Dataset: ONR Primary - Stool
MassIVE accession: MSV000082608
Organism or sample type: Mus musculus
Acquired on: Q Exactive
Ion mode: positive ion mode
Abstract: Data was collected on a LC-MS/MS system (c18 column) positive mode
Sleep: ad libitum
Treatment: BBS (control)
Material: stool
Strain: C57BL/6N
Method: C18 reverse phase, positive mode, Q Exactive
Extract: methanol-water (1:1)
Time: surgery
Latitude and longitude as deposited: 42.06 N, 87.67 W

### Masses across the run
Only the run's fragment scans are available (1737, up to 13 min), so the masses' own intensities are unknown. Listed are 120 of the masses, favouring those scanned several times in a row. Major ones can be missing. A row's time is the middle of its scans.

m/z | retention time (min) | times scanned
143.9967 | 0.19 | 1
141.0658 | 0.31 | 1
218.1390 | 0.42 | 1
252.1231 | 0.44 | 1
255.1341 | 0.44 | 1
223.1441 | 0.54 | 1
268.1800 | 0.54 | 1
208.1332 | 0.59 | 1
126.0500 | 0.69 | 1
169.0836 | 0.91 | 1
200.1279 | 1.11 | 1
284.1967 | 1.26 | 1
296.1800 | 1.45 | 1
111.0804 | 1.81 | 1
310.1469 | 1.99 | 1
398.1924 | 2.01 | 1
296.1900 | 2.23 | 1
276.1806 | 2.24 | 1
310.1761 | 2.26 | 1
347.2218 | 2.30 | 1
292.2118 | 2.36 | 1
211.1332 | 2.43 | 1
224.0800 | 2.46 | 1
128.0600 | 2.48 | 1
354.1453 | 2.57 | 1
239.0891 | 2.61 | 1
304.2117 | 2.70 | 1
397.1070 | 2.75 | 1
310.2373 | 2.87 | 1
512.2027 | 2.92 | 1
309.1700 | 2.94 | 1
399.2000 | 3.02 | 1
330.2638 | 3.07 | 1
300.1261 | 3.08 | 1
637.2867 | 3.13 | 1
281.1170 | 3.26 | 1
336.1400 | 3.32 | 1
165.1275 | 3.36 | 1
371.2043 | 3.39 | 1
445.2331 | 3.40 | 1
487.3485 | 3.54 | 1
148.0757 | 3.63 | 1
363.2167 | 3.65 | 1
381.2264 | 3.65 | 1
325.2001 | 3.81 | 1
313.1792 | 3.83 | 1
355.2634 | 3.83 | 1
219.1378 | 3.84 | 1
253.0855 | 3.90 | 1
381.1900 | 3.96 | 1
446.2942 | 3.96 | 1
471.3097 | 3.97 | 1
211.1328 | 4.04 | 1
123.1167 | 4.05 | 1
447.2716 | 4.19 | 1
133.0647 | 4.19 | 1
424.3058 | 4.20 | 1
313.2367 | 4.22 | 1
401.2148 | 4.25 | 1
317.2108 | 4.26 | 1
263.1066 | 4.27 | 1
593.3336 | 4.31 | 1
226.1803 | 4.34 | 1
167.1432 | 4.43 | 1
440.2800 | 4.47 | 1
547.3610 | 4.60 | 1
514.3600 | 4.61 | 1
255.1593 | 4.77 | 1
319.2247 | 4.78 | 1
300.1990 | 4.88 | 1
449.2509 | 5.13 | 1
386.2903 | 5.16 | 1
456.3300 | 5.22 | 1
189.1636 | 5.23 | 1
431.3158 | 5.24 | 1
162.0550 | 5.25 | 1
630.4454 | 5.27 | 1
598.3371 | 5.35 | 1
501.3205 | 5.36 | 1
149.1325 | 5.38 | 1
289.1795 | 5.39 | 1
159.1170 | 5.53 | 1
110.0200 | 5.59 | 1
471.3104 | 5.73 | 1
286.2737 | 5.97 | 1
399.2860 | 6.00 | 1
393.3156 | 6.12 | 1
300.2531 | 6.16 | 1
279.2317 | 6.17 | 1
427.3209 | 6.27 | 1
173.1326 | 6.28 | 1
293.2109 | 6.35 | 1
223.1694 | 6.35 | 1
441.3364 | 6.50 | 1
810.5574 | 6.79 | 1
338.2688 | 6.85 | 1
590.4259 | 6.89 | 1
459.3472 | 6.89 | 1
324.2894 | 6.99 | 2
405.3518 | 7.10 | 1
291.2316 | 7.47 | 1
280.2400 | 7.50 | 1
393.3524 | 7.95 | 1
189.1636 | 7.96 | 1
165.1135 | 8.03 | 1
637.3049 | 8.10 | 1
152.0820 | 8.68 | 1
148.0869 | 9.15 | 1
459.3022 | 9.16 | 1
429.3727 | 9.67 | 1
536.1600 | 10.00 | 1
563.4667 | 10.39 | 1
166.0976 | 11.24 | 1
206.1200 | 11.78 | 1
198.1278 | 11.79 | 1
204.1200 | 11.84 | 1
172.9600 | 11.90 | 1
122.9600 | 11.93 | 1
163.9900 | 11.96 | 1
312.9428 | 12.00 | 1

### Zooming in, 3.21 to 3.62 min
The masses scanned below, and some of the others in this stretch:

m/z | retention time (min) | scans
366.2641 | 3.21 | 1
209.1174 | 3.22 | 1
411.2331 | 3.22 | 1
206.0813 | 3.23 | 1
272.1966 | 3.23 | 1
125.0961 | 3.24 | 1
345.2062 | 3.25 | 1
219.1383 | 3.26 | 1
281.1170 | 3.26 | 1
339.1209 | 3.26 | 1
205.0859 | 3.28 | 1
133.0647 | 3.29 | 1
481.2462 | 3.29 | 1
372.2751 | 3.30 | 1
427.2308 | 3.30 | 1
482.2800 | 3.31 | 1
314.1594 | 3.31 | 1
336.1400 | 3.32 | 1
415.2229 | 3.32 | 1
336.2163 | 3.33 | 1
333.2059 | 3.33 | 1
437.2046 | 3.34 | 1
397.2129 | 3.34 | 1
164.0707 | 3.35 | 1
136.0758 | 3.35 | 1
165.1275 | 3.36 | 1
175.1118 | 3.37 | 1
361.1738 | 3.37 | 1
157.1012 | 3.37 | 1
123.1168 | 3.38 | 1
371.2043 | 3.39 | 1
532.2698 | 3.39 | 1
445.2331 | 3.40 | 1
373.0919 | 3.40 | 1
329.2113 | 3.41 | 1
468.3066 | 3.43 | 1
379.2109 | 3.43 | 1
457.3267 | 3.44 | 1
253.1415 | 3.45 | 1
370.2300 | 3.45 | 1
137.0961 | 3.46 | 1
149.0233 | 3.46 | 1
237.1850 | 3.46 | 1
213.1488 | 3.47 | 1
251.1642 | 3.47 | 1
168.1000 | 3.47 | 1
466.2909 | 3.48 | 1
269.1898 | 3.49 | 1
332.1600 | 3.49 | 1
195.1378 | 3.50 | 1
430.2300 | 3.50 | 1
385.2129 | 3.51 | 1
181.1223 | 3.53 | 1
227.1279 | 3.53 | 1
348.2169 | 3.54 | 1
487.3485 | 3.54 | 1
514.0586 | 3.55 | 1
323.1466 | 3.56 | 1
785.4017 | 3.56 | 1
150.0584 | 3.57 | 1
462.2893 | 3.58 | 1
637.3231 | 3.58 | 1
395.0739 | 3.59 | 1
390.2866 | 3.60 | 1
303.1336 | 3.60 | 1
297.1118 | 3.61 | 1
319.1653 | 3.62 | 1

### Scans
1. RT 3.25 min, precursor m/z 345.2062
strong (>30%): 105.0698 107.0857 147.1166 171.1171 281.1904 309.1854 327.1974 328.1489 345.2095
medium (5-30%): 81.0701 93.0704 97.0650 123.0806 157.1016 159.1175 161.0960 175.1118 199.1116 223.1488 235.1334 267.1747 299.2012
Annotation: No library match. Formula: undetermined. Mass differences fit 2 H2O to 309.1854, CH2O2 to 299.2012, CH2O2 + H2O to 281.1904. By mass alone: 171.1171 C13H15+, 157.1016 C12H13+, 147.1166 C11H15+, 107.0857 C8H11+, 105.0698 C8H9+.

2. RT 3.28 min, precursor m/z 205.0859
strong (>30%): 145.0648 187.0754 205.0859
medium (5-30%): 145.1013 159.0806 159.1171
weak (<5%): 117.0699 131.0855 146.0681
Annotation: Level 3: related to the [M+H]+ ion of 7,8-dihydroxy-3,5,7-trimethyl-8H-isochromen-6-one, CC1=CC2=C(C)C(=O)C(C)(O)C(O)C2=CO1, with -H2O (-18.0106 Da). Ion formula C12H13O3+. The link is tentative.

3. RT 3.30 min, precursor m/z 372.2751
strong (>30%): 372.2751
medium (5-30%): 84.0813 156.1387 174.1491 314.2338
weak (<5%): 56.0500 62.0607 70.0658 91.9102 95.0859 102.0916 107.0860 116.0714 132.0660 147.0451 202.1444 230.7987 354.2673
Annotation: Formula C20H37NO5 ([M+H]+), rings plus double bonds: 3. No structure assigned.

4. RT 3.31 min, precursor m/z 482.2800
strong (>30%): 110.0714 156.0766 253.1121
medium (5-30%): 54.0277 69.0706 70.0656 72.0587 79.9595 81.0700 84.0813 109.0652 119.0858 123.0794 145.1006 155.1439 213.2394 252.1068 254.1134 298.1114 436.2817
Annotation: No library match. Formula: undetermined. By mass alone: 156.0766 C6H10N3O2+, 110.0714 C5H8N3+, 109.0652 C7H9O+, 84.0813 C5H10N+, 70.0656 C4H8N+. Commonly read as 110.0714 (histidine immonium), though other structures fit.

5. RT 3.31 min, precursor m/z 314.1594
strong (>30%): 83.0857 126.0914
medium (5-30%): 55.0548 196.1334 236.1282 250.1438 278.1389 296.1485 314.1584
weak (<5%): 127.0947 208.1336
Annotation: Ion formula C15H24NO6+; adduct and structure open. Likely class: Carboxylic acids and derivatives.

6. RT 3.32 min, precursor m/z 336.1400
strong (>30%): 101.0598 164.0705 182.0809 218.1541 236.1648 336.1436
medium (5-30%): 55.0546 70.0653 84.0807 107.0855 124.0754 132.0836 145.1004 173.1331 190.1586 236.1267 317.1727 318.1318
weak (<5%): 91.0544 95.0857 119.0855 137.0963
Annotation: Tentative composition C15H23NNaO6+. Another ion of the same compound would help confirm this.

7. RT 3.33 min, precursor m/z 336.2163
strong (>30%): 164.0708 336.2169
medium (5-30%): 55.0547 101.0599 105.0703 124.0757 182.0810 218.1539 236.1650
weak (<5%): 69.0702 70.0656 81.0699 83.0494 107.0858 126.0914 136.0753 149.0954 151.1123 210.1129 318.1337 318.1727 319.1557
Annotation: Ion formula C19H30NO4+; adduct and structure open.

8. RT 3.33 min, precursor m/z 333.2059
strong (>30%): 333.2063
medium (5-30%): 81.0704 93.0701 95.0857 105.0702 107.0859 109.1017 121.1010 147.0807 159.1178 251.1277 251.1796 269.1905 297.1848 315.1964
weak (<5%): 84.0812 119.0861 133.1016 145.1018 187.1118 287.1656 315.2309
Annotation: Precursor ion composition C20H29O4+; no structure assigned.

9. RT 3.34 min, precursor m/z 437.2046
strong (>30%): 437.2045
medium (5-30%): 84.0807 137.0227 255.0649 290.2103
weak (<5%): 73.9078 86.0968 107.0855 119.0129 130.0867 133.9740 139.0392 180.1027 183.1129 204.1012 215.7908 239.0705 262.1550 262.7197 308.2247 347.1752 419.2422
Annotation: Likely formula C23H30N2O5 ([M+Na]+, ion C23H30N2NaO5+). Likely class: Phenols. Another ion of the same compound would help confirm this.

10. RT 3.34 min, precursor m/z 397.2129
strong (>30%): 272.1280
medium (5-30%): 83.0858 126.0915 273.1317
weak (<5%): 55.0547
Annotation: Tentative composition C23H29N2O4+.

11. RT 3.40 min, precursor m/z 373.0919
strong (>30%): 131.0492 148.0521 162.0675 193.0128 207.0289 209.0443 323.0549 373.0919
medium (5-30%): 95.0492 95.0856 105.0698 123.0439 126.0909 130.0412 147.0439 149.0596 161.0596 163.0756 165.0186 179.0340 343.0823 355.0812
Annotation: Likely formula C19H16O8 ([M+H]+, ion C19H17O8+). Likely class: Coumarinolignans.
Ranked candidates for C19H16O8 [M+H]+: COc1c2c(cc3ccc(=O)oc13)OC(c1ccc(O)c(O)c1)C(CO)O2 10% | COc1cc2ccc(=O)oc2c2c1OC(c1ccc(O)c(O)c1)C(CO)O2 (in silico) 3% | none of these 87%

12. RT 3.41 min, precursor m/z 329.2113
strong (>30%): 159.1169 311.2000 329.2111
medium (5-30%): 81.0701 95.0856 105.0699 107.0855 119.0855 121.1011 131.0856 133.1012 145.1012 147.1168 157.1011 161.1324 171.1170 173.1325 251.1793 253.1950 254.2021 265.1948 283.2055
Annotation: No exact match. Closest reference: Gitoxigenin, CC12CCC(O)CC1CCC1C2CCC2(C)C(C3=CC(=O)OC3)C(O)CC12O ([M+H-H2O]+ 373.2373), shifted by -44.0262 (-C2H4O). That gives C21H29O3+. Treat the relationship as a lead only.

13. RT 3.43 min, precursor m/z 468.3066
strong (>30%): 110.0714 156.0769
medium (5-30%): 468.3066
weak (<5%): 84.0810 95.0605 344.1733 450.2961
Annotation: Likely formula C24H41N3O6 ([M+H]+, ion C24H42N3O6+).

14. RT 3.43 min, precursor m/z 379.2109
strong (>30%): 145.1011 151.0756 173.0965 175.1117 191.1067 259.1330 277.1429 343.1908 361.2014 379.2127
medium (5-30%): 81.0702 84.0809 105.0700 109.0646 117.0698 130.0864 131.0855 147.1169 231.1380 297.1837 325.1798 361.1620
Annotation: Formula only (level 4): ion C21H31O6+; adduct uncertain.

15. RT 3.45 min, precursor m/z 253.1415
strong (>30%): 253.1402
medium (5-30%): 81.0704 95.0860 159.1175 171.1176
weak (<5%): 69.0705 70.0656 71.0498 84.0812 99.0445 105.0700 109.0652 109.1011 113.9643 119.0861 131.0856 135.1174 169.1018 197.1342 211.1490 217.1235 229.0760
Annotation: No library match. Formula: undetermined. By mass alone: 109.1011 C8H13+, 95.0860 C7H11+, 84.0812 C5H10N+, 81.0704 C6H9+, 69.0705 C5H9+. Commonly read as 84.0812 (lysine or pipecolate immonium), though other structures fit.

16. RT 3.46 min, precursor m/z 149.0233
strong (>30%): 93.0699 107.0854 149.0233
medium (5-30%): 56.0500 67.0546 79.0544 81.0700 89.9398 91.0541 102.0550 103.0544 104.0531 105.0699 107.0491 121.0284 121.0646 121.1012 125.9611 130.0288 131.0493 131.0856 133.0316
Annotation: Tentative composition C8H5O3+.

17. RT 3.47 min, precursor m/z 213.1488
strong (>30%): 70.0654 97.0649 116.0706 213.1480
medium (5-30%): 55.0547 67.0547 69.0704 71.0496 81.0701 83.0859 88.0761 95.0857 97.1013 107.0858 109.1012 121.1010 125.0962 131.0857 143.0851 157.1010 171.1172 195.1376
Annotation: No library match. Formula: undetermined. Mass differences fit H2O to 195.1376. By mass alone: 125.0962 C8H13O+, 97.1013 C7H13+, 97.0649 C6H9O+, 81.0701 C6H9+, 55.0547 C4H7+.

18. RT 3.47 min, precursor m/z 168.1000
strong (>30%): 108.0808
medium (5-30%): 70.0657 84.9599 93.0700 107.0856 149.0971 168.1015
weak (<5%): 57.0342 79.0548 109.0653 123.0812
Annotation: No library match. Formula: undetermined. By mass alone: 108.0808 C7H10N+, 107.0856 C8H11+, 93.0700 C7H9+, 70.0657 C4H8N+.

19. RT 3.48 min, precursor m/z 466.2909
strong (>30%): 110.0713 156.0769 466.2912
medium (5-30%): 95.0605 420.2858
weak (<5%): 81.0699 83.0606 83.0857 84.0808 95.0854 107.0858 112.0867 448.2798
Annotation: Tentative composition C24H40N3O6+. Likely class: Carboxylic acids and derivatives.

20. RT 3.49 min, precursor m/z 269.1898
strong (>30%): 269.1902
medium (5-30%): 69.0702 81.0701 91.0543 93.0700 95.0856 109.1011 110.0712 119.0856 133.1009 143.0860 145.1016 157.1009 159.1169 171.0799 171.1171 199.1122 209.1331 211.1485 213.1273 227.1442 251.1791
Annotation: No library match. Formula: undetermined. Mass differences fit H2O to 251.1791, C3H6 to 227.1442, C4H8 to 213.1273. By mass alone: 159.1169 C12H15+, 145.1016 C11H13+, 143.0860 C11H11+, 109.1011 C8H13+, 81.0701 C6H9+.

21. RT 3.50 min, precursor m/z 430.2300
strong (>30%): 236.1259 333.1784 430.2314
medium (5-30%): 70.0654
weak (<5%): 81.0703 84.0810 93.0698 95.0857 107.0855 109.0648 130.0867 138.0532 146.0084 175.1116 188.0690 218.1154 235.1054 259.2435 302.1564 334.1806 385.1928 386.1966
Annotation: Likely formula C21H33N3O5 ([M+Na]+, ion C21H33N3NaO5+).

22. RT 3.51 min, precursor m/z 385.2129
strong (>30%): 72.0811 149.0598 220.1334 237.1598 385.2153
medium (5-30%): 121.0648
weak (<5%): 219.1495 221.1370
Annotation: Ion formula C22H29N2O4+; adduct and structure open.

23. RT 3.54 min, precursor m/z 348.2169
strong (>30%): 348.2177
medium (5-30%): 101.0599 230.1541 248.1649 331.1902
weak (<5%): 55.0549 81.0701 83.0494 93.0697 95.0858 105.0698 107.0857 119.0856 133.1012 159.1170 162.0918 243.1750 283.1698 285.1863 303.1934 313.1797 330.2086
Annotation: Ion formula C20H30NO4+; adduct and structure open.

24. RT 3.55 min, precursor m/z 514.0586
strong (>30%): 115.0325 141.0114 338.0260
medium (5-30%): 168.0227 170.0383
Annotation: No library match. Formula candidates: C19H20N3O10S2+, score 0.13. Mass differences fit C6H8O6 to 338.0260.

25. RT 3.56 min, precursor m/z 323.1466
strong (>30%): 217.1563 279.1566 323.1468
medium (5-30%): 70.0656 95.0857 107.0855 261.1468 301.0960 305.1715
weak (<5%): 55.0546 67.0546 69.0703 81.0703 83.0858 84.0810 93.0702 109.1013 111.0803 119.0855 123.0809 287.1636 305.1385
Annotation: Tentative composition C15H24NaO6+.

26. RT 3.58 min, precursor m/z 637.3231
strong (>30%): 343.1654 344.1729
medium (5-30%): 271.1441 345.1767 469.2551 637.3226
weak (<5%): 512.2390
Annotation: Tentative composition C34H45N4O8+. Another ion of the same compound would help confirm this.

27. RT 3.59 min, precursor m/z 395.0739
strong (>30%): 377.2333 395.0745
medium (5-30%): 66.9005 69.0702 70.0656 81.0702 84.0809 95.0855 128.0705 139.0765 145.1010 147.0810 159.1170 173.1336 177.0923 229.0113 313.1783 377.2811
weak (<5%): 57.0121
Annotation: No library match. Formula: undetermined. By mass alone: 145.1010 C11H13+, 95.0855 C7H11+, 84.0809 C5H10N+, 81.0702 C6H9+, 70.0656 C4H8N+. Commonly read as 84.0809 (lysine or pipecolate immonium), 70.0656 (proline immonium), though other structures fit.

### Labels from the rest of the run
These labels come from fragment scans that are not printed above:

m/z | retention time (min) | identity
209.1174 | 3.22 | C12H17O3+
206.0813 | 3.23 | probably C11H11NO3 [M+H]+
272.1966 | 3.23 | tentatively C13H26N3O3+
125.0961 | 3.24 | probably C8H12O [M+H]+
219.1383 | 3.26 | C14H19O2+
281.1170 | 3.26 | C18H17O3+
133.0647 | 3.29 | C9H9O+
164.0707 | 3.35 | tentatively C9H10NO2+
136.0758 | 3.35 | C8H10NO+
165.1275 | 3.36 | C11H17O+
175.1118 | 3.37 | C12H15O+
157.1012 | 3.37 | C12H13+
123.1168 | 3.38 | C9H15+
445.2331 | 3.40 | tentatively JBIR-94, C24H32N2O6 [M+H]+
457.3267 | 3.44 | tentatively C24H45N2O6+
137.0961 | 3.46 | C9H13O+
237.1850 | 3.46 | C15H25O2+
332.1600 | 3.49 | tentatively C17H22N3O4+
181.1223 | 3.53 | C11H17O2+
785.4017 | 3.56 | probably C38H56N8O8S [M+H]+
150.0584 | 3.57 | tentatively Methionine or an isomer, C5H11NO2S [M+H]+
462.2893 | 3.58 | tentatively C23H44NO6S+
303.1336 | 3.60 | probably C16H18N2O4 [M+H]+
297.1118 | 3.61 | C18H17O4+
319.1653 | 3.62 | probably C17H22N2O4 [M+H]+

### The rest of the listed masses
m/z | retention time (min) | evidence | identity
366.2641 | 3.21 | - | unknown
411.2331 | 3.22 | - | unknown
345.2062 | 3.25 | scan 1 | unknown
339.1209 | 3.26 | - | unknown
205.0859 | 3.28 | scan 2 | C12H13O3+
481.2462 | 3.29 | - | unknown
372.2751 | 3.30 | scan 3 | probably C20H37NO5 [M+H]+
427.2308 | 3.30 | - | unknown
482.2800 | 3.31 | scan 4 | unknown
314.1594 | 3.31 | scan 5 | C15H24NO6+
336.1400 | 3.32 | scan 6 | tentatively C15H23NNaO6+
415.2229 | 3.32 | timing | probably [M+H]+ of the molecule that gives 437.2046 (C23H30N2O5)
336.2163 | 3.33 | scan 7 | C19H30NO4+
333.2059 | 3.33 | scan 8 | C20H29O4+
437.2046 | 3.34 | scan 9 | probably C23H30N2O5 [M+Na]+
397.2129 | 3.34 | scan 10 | tentatively C23H29N2O4+
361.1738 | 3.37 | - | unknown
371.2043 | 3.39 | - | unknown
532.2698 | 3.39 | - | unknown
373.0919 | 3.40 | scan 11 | probably C19H16O8 [M+H]+
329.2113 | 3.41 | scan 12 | C21H29O3+
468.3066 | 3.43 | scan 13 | probably C24H41N3O6 [M+H]+
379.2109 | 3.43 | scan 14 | C21H31O6+
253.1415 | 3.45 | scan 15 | unknown
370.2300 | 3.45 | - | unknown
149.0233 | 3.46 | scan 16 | tentatively C8H5O3+
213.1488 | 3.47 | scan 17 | unknown
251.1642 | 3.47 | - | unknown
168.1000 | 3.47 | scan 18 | unknown
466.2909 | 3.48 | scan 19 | tentatively C24H40N3O6+
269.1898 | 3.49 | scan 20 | unknown
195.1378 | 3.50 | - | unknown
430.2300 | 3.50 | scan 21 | probably C21H33N3O5 [M+Na]+
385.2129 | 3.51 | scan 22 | C22H29N2O4+
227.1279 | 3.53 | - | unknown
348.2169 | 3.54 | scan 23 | C20H30NO4+
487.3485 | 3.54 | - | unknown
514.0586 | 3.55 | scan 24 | unknown
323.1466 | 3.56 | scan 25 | tentatively C15H24NaO6+
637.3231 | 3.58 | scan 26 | tentatively C34H45N4O8+
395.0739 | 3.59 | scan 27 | unknown
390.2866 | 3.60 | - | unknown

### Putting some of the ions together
- At 3.34 min, 2 masses probably come from one molecule, C23H30N2O5: 437.2046 [M+Na]+ and 415.2229 [M+H]+.